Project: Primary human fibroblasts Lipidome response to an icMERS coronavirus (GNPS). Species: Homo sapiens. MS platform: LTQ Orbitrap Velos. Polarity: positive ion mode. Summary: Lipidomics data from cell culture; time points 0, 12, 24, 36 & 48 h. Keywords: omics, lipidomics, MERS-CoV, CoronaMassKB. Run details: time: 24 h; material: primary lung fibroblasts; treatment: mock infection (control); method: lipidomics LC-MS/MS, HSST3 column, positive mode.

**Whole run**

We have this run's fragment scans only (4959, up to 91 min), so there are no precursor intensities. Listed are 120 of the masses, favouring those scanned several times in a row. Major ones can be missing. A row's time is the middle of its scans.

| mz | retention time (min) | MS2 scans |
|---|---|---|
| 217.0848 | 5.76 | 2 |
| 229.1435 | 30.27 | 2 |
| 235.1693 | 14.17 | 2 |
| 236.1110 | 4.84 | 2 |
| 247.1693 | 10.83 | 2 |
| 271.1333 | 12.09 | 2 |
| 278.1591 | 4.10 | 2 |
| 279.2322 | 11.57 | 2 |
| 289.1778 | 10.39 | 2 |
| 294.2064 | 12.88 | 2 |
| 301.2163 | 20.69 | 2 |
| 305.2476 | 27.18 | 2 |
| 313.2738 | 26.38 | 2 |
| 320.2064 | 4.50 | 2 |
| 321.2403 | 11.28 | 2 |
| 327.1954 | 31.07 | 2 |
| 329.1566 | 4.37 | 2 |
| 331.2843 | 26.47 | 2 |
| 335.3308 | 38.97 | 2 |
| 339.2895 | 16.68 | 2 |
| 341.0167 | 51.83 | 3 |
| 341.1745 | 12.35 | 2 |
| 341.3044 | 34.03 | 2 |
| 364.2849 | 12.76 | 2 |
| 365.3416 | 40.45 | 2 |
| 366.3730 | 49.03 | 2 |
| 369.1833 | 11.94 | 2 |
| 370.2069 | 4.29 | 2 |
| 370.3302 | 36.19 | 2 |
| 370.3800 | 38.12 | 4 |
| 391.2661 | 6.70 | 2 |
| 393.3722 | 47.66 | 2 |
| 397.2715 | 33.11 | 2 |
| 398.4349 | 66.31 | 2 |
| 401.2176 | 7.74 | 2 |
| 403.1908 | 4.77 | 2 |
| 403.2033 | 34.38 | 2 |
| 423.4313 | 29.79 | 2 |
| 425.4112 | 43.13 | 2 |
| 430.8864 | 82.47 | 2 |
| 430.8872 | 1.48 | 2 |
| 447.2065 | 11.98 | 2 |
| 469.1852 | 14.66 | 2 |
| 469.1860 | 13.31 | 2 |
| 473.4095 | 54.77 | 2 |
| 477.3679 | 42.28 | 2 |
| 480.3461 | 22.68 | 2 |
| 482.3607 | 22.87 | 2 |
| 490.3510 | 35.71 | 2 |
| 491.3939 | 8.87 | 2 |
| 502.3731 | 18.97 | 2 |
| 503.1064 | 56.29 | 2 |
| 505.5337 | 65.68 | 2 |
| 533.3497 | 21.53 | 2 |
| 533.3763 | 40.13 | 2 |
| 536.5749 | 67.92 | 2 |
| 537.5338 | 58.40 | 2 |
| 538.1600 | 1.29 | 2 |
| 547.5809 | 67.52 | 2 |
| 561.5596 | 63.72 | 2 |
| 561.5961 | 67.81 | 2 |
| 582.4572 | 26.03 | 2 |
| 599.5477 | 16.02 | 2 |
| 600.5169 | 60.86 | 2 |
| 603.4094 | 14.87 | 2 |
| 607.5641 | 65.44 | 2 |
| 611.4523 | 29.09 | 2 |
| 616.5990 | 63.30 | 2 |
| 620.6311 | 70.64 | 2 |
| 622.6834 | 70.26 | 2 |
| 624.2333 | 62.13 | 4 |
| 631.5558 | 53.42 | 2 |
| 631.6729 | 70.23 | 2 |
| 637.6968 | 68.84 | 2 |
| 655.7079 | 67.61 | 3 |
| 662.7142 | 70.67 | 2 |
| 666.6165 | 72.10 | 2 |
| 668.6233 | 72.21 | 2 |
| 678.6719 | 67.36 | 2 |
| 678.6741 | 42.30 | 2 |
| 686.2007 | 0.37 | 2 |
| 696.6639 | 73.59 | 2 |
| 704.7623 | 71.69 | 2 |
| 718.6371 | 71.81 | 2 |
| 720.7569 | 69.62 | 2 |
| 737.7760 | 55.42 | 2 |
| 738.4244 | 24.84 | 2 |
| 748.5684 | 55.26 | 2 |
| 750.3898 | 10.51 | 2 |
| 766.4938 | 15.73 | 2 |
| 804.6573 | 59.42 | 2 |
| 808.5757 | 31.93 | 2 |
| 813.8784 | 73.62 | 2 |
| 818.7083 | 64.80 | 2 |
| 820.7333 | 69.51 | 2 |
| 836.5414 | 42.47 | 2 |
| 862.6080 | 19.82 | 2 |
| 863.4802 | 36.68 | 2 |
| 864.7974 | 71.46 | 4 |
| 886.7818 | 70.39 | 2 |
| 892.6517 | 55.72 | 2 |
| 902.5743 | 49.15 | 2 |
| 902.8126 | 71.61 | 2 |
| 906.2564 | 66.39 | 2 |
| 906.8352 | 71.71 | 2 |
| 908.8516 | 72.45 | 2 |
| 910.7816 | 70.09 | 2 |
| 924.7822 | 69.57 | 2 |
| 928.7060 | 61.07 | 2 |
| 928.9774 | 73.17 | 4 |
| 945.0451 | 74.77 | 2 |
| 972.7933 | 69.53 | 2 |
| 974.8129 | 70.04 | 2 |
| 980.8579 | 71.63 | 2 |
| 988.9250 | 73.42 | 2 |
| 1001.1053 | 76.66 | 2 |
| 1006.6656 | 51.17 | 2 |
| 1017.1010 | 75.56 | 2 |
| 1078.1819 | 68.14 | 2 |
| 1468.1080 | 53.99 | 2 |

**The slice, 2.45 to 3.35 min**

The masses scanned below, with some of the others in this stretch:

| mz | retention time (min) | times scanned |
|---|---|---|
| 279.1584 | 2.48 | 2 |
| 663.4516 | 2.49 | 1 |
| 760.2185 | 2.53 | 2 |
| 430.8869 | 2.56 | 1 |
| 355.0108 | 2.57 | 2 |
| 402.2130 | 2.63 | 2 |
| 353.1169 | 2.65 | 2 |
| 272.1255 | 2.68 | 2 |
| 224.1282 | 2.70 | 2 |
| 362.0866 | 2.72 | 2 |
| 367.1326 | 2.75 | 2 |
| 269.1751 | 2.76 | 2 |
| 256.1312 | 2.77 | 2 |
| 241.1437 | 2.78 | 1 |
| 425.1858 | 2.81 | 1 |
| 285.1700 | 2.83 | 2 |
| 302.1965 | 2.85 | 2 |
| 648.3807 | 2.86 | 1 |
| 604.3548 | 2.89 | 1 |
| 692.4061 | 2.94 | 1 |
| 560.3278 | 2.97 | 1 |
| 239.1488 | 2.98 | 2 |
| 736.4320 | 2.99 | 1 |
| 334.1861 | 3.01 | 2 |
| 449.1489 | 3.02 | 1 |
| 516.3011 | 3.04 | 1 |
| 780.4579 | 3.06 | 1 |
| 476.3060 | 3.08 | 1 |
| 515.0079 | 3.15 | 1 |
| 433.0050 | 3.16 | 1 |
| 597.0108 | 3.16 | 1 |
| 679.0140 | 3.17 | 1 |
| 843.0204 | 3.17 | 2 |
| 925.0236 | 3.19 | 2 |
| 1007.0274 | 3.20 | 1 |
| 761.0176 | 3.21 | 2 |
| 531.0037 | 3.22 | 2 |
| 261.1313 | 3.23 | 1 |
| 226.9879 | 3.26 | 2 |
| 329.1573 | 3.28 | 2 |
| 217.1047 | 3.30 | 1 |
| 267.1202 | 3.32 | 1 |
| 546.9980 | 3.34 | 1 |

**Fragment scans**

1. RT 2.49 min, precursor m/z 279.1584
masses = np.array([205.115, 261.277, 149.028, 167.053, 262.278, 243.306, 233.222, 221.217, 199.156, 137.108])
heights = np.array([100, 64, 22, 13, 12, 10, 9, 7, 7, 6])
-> Ion formula probably C16H23O4+. This scan alone may not settle the call. Some main peaks are unassigned, so the spectrum may be mixed.

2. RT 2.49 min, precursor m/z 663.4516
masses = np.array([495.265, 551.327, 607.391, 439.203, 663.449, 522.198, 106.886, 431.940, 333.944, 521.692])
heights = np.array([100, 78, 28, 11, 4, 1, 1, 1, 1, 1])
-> [M+H]+ of C42H63O4P; probably Tris(2,4-di-tert-butylphenyl)phosphate, CC(C)(C)c1ccc(OP(=O)(Oc2ccc(C(C)(C)C)cc2C(C)(C)C)Oc2ccc(C(C)(C)C)cc2C(C)(C)C)c(C(C)(C)C)c1 or a near isomer. Confidence 0.75. Likely class: Organic phosphoric acids and derivatives.
Assigned peaks:
- 663.449: C42H64O4P+ precursor
- 607.391: C38H56O4P+ (loss of C4H8)
- 551.327: C34H48O4P+
- 495.265: C30H40O4P+
- 439.203: C26H32O4P+
Structure candidates for C42H63O4P [M+H]+, most likely first:
- 0.40 Tris(2,4-di-tert-butylphenyl)phosphate, CC(C)(C)c1ccc(OP(=O)(Oc2ccc(C(C)(C)C)cc2C(C)(C)C)Oc2ccc(C(C)(C)C)cc2C(C)(C)C)c(C(C)(C)C)c1
- 0.04 tris(3,5-ditert-butylphenyl) phosphate, CC(C)(C)c1cc(OP(=O)(Oc2cc(C(C)(C)C)cc(C(C)(C)C)c2)Oc2cc(C(C)(C)C)cc(C(C)(C)C)c2)cc(C(C)(C)C)c1
- 0.56 other

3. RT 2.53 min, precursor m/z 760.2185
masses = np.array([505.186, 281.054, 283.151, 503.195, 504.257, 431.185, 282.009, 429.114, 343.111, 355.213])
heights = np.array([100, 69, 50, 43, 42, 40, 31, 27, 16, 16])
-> Likely siloxane background ion. This scan alone may not settle the call. Confidence 0.93.

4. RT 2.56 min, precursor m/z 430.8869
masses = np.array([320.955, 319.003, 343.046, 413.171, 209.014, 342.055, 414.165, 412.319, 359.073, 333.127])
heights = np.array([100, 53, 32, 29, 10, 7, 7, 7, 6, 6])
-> Likely inorganic or metal-containing ion. This scan alone may not settle the call. Confidence 0.75.

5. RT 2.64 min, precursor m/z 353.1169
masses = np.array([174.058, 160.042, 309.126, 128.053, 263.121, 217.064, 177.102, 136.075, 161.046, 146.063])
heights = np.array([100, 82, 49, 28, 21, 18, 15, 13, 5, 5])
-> [M+H]+ of C16H20N2O5S; best candidate, uncertain: Benzylpenicilloic acid, CC1(C)SC(C(NC(=O)Cc2ccccc2)C(=O)O)NC1C(=O)O. Confidence 0.68. Likely class: Carboxylic acids and derivatives.
Assigned peaks:
- 309.126: C15H21N2O3S+ (loss of CO2)
- 263.121: C14H19N2OS+ (loss of C2H2O4)
- 217.064: C8H13N2O3S+
- 177.102: C10H13N2O+
- 174.058: C7H12NO2S+
- 160.042: C6H10NO2S+
- 146.063: C6H12NOS+
- 136.075: C8H10NO+
- 128.053: C6H10NS+
Structure candidates for C16H20N2O5S [M+H]+, most likely first:
- 0.68 Benzylpenicilloic acid, CC1(C)SC(C(NC(=O)Cc2ccccc2)C(=O)O)NC1C(=O)O
- 0.07 CC1(C)C(C(=O)O)N2C(=O)C(NC(=O)Cc3ccccc3)C2[SH]1O
- 0.25 other

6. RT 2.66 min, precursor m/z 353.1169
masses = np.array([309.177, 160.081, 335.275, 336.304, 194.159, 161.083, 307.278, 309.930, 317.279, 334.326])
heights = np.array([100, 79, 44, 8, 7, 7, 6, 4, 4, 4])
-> Composition C16H21N2O5S+; not identified further. This scan alone may not settle the call. Some main peaks are unassigned, so the spectrum may be mixed.

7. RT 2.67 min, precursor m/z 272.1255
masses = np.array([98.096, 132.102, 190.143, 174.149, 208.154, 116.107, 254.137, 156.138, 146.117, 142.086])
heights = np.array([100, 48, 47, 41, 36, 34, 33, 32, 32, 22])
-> Losses from the precursor: H3PO4 to 174.149. Fragments with one fitting formula: 98.096 C6H12N+. Tentative formulas, best first: C9H23NO6P+ 0.17.

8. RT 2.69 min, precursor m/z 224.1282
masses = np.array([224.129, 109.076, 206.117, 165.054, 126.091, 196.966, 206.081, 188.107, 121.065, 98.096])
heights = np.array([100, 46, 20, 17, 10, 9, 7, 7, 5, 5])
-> Losses from the precursor: H2O to 206.117, 2 H2O to 188.107, C3H9N to 165.054. Fragments with one fitting formula: 98.096 C6H12N+.

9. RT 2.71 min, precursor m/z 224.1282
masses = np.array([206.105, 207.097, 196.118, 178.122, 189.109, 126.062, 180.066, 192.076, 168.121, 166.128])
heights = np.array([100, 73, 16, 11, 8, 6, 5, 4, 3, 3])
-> Ion formula probably C12H18NO3+. Some main peaks are unassigned, so the spectrum may be mixed.

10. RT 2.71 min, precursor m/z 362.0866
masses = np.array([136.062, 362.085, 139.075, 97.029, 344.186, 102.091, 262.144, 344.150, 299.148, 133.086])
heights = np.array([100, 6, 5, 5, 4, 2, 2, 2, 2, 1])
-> Tentative formulas, best first: C17H16NO8+ 0.50. If C17H16NO8+: fragments: 139.075 C8H11O2+, 97.029 C5H5O2+.

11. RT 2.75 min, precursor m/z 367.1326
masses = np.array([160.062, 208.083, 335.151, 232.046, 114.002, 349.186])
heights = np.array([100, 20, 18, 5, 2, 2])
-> [M+H]+ of C17H22N2O5S; best candidate, uncertain: COC(=O)C(NC(=O)Cc1ccccc1)C1NC(C(=O)O)C(C)(C)S1. This scan alone may not settle the call. Confidence 0.67.
Assigned peaks:
- 160.062: C6H10NO4+
Structure candidates for C17H22N2O5S [M+H]+, most likely first:
- 0.67 COC(=O)C(NC(=O)Cc1ccccc1)C1NC(C(=O)O)C(C)(C)S1
- 0.33 other

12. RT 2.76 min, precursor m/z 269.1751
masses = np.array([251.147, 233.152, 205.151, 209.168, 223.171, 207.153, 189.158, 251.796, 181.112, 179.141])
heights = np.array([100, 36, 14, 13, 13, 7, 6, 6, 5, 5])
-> Composition C15H25O4+; not identified further. This scan alone may not settle the call. Some main peaks are unassigned, so the spectrum may be mixed.

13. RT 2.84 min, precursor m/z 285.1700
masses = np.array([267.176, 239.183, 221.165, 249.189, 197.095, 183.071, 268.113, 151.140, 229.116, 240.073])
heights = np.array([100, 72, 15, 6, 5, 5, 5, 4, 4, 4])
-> Composition C15H25O5+; not identified further. This scan alone may not settle the call. Some main peaks are unassigned, so the spectrum may be mixed.

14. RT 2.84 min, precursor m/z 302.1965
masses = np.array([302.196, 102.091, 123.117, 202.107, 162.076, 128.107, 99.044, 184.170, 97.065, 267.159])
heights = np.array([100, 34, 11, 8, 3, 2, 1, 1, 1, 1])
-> Tentatively CC1(C)CC(OC(=O)CCC(=O)O)CC(C)(C)N1CCO or a related isomer (C15H27NO5, [M+H]+). Confidence 0.50.
Assigned peaks:
- 302.196: C15H28NO5+ precursor
- 202.107: C9H16NO4+
- 162.076: C6H12NO4+
- 128.107: C7H14NO+
- 123.117: C9H15+
- 102.091: C5H12NO+

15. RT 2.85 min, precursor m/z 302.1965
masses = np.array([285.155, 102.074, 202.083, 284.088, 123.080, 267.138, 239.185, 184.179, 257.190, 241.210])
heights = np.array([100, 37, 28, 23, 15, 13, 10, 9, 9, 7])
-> Composition C15H28NO5+; not identified further. This scan alone may not settle the call.

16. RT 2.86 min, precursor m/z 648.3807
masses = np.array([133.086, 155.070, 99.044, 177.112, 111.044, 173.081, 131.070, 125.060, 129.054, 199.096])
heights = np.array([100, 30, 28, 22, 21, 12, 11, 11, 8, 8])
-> Ion C28H58NO15+, likely [M+NH4]+ of C28H54O15; structure open. Confidence 0.78.
Assigned peaks:
- 199.096: C10H15O4+
- 177.112: C8H17O4+
- 173.081: C8H13O4+
- 155.070: C8H11O3+
- 133.086: C6H13O3+
- 131.070: C6H11O3+
- 129.054: C6H9O3+
- 125.060: C7H9O2+
- 111.044: C6H7O2+
- 99.044: C5H7O2+

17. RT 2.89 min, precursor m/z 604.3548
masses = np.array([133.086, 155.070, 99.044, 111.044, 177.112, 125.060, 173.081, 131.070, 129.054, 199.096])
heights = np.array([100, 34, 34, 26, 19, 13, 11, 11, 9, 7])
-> Ion C26H54NO14+, likely [M+NH4]+ of C26H50O14; structure open. Confidence 0.77.
Assigned peaks:
- 199.096: C10H15O4+
- 177.112: C8H17O4+
- 173.081: C8H13O4+
- 155.070: C8H11O3+
- 133.086: C6H13O3+
- 131.070: C6H11O3+
- 129.054: C6H9O3+
- 125.060: C7H9O2+
- 111.044: C6H7O2+
- 99.044: C5H7O2+

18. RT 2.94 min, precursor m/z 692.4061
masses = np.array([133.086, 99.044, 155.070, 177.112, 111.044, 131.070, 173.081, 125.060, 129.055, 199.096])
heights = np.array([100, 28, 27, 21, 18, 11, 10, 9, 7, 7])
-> Ion formula probably C30H62NO16+. Confidence 0.52.
Assigned peaks:
- 199.096: C10H15O4+
- 177.112: C8H17O4+
- 173.081: C8H13O4+
- 155.070: C8H11O3+
- 133.086: C6H13O3+
- 131.070: C6H11O3+
- 129.055: C6H9O3+
- 125.060: C7H9O2+
- 111.044: C6H7O2+
- 99.044: C5H7O2+

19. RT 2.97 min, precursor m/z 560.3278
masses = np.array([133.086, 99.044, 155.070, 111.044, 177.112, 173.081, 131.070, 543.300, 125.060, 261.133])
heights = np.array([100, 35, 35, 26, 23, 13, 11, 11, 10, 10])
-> Ion C24H50NO13+, likely [M+NH4]+ of C24H46O13; structure open. Confidence 0.81.
Assigned peaks:
- 543.300: C24H47O13+ (loss of NH3)
- 261.133: C12H21O6+
- 177.112: C8H17O4+
- 173.081: C8H13O4+
- 155.070: C8H11O3+
- 133.086: C6H13O3+
- 131.070: C6H11O3+
- 125.060: C7H9O2+
- 111.044: C6H7O2+
- 99.044: C5H7O2+

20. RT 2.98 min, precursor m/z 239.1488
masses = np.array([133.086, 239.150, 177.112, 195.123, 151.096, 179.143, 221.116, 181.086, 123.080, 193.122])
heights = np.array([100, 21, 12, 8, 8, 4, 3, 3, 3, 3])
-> Likely pentaethylene glycol, OCCOCCOCCOCCOCCO (C10H22O6, [M+H]+). Confidence 0.88. Likely class: Organooxygen compounds.
Assigned peaks:
- 239.150: C10H23O6+ precursor
- 195.123: C8H19O5+ (loss of C2H4O)
- 177.112: C8H17O4+ (*CCOCCOCCOCCO)
- 151.096: C6H15O4+ (*OCCOCCOCCO)
- 133.086: C6H13O3+ (*CCOCCOCCO)
Structure candidates for C10H22O6 [M+H]+, most likely first:
- 0.88 pentaethylene glycol, OCCOCCOCCOCCOCCO
- 0.12 other

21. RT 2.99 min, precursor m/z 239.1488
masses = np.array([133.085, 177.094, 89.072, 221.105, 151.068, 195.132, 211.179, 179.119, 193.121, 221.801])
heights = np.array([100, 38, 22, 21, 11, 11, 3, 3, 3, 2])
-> Composition C10H23O6+; not identified further. This scan alone may not settle the call. Some main peaks are unassigned, so the spectrum may be mixed.

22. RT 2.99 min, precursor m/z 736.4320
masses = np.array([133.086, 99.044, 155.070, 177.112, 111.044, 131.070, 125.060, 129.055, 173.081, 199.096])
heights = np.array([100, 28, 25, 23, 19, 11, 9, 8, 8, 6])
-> Ion formula probably C32H66NO17+. Confidence 0.57.
Assigned peaks:
- 199.096: C10H15O4+
- 177.112: C8H17O4+
- 173.081: C8H13O4+
- 155.070: C8H11O3+
- 133.086: C6H13O3+
- 131.070: C6H11O3+
- 129.055: C6H9O3+
- 125.060: C7H9O2+
- 111.044: C6H7O2+
- 99.044: C5H7O2+

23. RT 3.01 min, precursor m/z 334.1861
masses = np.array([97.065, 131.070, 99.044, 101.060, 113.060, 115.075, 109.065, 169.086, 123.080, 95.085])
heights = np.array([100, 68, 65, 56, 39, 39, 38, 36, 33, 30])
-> Ion formula probably C15H28NO7+. The call may need more than this one scan. Confidence 0.73.
Assigned peaks:
- 169.086: C9H13O3+
- 131.070: C6H11O3+
- 123.080: C8H11O+
- 115.075: C6H11O2+
- 113.060: C6H9O2+
- 109.065: C7H9O+
- 101.060: C5H9O2+
- 99.044: C5H7O2+
- 97.065: C6H9O+
- 95.085: C7H11+

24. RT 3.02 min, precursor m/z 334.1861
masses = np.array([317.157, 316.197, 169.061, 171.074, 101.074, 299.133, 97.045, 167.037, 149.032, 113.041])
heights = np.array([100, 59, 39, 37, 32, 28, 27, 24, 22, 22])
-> Unassigned.

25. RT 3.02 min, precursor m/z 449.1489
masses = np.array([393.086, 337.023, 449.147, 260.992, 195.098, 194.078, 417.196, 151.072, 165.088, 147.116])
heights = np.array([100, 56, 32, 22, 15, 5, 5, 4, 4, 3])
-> Losses from the precursor: C4H8 to 393.086. Tentative formulas, best first: C20H25N4O6S+ 0.09.

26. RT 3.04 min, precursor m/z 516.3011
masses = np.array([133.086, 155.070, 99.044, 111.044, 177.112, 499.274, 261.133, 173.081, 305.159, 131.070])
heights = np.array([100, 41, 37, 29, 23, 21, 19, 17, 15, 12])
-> Ion C22H46NO12+, likely [M+NH4]+ of C22H42O12; structure open. Confidence 0.81.
Assigned peaks:
- 499.274: C22H43O12+ (loss of NH3)
- 261.133: C12H21O6+
- 177.112: C8H17O4+
- 173.081: C8H13O4+
- 155.070: C8H11O3+
- 133.086: C6H13O3+
- 131.070: C6H11O3+
- 111.044: C6H7O2+
- 99.044: C5H7O2+
Structure candidates for C22H42O12 [M+NH4]+, most likely first:
- 0.11 OCCOCCOCCOCCOC1COC2C(OCCOCCOCCOCCO)COC12
- 0.05 O=C(CCCCC(=O)OCCOCCOCCOCCO)OCCOCCOCCOCCO
- 0.84 other

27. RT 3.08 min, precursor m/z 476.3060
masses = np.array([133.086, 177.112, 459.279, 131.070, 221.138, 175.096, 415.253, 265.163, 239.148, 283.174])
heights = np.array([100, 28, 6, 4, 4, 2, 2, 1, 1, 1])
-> Likely decaethylene glycol, OCCOCCOCCOCCOCCOCCOCCOCCOCCOCCO (C20H42O11, [M+NH4]+). Confidence 0.87. Likely class: Organooxygen compounds.
Assigned peaks:
- 459.279: C20H43O11+ (loss of NH3)
- 177.112: C8H17O4+ (*CCOCCOCCOCCO)
- 133.086: C6H13O3+ (*CCOCCOCCO)
Structure candidates for C20H42O11 [M+NH4]+, most likely first:
- 0.87 decaethylene glycol, OCCOCCOCCOCCOCCOCCOCCOCCOCCOCCO
- 0.13 other

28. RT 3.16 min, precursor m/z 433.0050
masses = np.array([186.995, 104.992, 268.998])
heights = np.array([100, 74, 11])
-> Likely salt cluster ion: C10H15O10Na6+. Confidence 0.87.

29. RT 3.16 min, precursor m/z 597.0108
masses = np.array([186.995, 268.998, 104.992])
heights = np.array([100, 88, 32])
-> Likely salt cluster ion: C14H21O14Na8+. Confidence 0.94.

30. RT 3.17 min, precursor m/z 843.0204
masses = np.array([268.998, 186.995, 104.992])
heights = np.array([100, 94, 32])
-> Likely salt cluster ion: C20H30O20Na11+. Confidence 0.66.

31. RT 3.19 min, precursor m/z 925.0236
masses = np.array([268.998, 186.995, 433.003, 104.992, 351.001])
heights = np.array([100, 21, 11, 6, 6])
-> Likely salt cluster ion: C22H33O22Na12+. Confidence 0.86.

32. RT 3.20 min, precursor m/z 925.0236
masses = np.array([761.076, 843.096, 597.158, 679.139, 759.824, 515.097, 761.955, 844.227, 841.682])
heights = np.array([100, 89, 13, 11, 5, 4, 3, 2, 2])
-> Likely salt cluster ion: C22H33O22Na12+. This scan alone may not settle the call. Confidence 0.84.

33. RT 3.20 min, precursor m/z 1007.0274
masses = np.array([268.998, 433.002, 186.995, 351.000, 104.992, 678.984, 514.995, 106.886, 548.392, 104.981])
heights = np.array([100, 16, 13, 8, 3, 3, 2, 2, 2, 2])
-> Likely salt cluster ion: C24H36O24Na13+. Confidence 0.54.

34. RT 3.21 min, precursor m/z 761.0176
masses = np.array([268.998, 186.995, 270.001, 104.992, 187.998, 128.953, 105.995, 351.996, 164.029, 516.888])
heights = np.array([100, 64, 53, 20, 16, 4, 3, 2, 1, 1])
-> Likely salt cluster ion: C18H27O18Na10+. Confidence 0.63.

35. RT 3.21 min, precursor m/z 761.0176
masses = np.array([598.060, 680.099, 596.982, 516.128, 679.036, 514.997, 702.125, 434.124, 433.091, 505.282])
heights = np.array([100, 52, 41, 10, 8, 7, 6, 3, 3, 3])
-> Likely salt cluster ion: C18H27O18Na10+. This scan alone may not settle the call. Confidence 0.84.

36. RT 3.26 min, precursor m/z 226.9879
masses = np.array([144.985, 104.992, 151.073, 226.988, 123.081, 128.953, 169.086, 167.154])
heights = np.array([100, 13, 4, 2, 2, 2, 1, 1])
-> Likely inorganic or metal-containing ion. Confidence 0.80.

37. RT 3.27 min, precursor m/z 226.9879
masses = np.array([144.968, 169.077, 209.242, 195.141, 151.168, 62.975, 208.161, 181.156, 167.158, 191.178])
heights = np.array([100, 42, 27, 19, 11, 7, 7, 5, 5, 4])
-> Likely inorganic or metal-containing ion. This scan alone may not settle the call. Confidence 0.78.

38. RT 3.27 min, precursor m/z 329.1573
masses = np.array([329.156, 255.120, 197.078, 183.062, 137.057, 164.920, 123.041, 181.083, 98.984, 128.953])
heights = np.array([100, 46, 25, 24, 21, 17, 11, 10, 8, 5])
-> Ion C14H26NaO7+, likely [M+Na]+ of C14H26O7; structure open. Confidence 0.71.
Assigned peaks:
- 329.156: C14H26NaO7+ precursor
- 197.078: C8H14NaO4+
- 183.062: C7H12NaO4+
- 181.083: C8H14NaO3+
- 137.057: C6H10NaO2+
- 123.041: C5H8NaO2+

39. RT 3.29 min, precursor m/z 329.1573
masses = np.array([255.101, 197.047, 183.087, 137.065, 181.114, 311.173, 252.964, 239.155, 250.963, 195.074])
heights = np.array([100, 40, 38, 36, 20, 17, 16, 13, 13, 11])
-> Ion formula probably C14H26NaO7+. This scan alone may not settle the call.

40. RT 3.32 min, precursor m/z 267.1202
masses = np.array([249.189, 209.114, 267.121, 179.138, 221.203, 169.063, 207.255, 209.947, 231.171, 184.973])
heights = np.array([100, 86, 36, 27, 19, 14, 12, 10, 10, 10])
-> Composition C12H20NaO5+; not identified further. This scan alone may not settle the call.

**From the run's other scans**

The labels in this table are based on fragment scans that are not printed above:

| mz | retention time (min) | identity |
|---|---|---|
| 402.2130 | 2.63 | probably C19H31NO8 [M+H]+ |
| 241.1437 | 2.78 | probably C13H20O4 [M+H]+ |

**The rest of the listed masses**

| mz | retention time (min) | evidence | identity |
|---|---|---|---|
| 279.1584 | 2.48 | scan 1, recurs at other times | tentatively C16H23O4+ (the spectrum may be mixed) (perhaps background, or a peak's tail) |
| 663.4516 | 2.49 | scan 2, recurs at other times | likely Tris(2,4-di-tert-butylphenyl)phosphate or an isomer, C42H63O4P [M+H]+, usually a lab contaminant (perhaps background, or a peak's tail) |
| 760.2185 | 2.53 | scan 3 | probably a siloxane background ion |
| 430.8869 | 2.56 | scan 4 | probably an inorganic or metal-containing ion |
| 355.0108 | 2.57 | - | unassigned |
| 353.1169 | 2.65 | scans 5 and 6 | tentatively Benzylpenicilloic acid, C16H20N2O5S [M+H]+ |
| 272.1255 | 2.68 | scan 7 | unassigned |
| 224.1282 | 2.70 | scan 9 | tentatively C12H18NO3+ (the spectrum may be mixed) |
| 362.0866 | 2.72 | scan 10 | unassigned |
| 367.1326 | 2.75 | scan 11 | tentatively COC(=O)C(NC(=O)Cc1ccccc1)C1NC(C(=O)O)C(C)(C)S1, C17H22N2O5S [M+H]+ |
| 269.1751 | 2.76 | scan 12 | probably C15H25O4+ (the spectrum may be mixed) |
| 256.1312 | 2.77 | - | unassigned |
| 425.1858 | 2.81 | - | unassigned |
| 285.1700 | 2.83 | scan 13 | probably C15H25O5+ (the spectrum may be mixed) |
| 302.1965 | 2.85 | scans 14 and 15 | tentatively CC1(C)CC(OC(=O)CCC(=O)O)CC(C)(C)N1CCO or an isomer, C15H27NO5 [M+H]+, usually a lab contaminant |
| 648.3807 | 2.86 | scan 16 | probably C28H54O15 [M+NH4]+ |
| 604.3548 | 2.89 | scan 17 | probably C26H50O14 [M+NH4]+ |
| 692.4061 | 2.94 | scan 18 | tentatively C30H62NO16+ |
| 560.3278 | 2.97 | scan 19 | probably C24H46O13 [M+NH4]+ |
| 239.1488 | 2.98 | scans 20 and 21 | likely pentaethylene glycol, C10H22O6 [M+H]+, usually a lab contaminant |
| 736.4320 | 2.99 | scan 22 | tentatively C32H66NO17+ |
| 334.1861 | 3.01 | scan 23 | tentatively C15H28NO7+ |
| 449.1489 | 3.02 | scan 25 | unassigned |
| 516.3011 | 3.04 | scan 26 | probably C22H42O12 [M+NH4]+ |
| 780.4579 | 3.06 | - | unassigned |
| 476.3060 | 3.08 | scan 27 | likely decaethylene glycol, C20H42O11 [M+NH4]+, usually a lab contaminant |
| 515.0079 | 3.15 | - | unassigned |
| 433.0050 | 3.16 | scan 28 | probably a salt cluster ion |
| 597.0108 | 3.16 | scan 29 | probably a salt cluster ion |
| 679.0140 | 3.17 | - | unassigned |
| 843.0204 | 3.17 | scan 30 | probably a salt cluster ion |
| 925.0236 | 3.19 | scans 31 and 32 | probably a salt cluster ion |
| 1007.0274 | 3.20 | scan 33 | probably a salt cluster ion |
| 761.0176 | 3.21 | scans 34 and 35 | probably a salt cluster ion |
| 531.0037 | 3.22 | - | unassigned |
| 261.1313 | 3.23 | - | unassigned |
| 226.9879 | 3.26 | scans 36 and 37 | probably an inorganic or metal-containing ion |
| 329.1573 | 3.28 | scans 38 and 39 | probably C14H26O7 [M+Na]+ |
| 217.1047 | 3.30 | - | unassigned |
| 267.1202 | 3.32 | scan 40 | probably C12H20NaO5+ |
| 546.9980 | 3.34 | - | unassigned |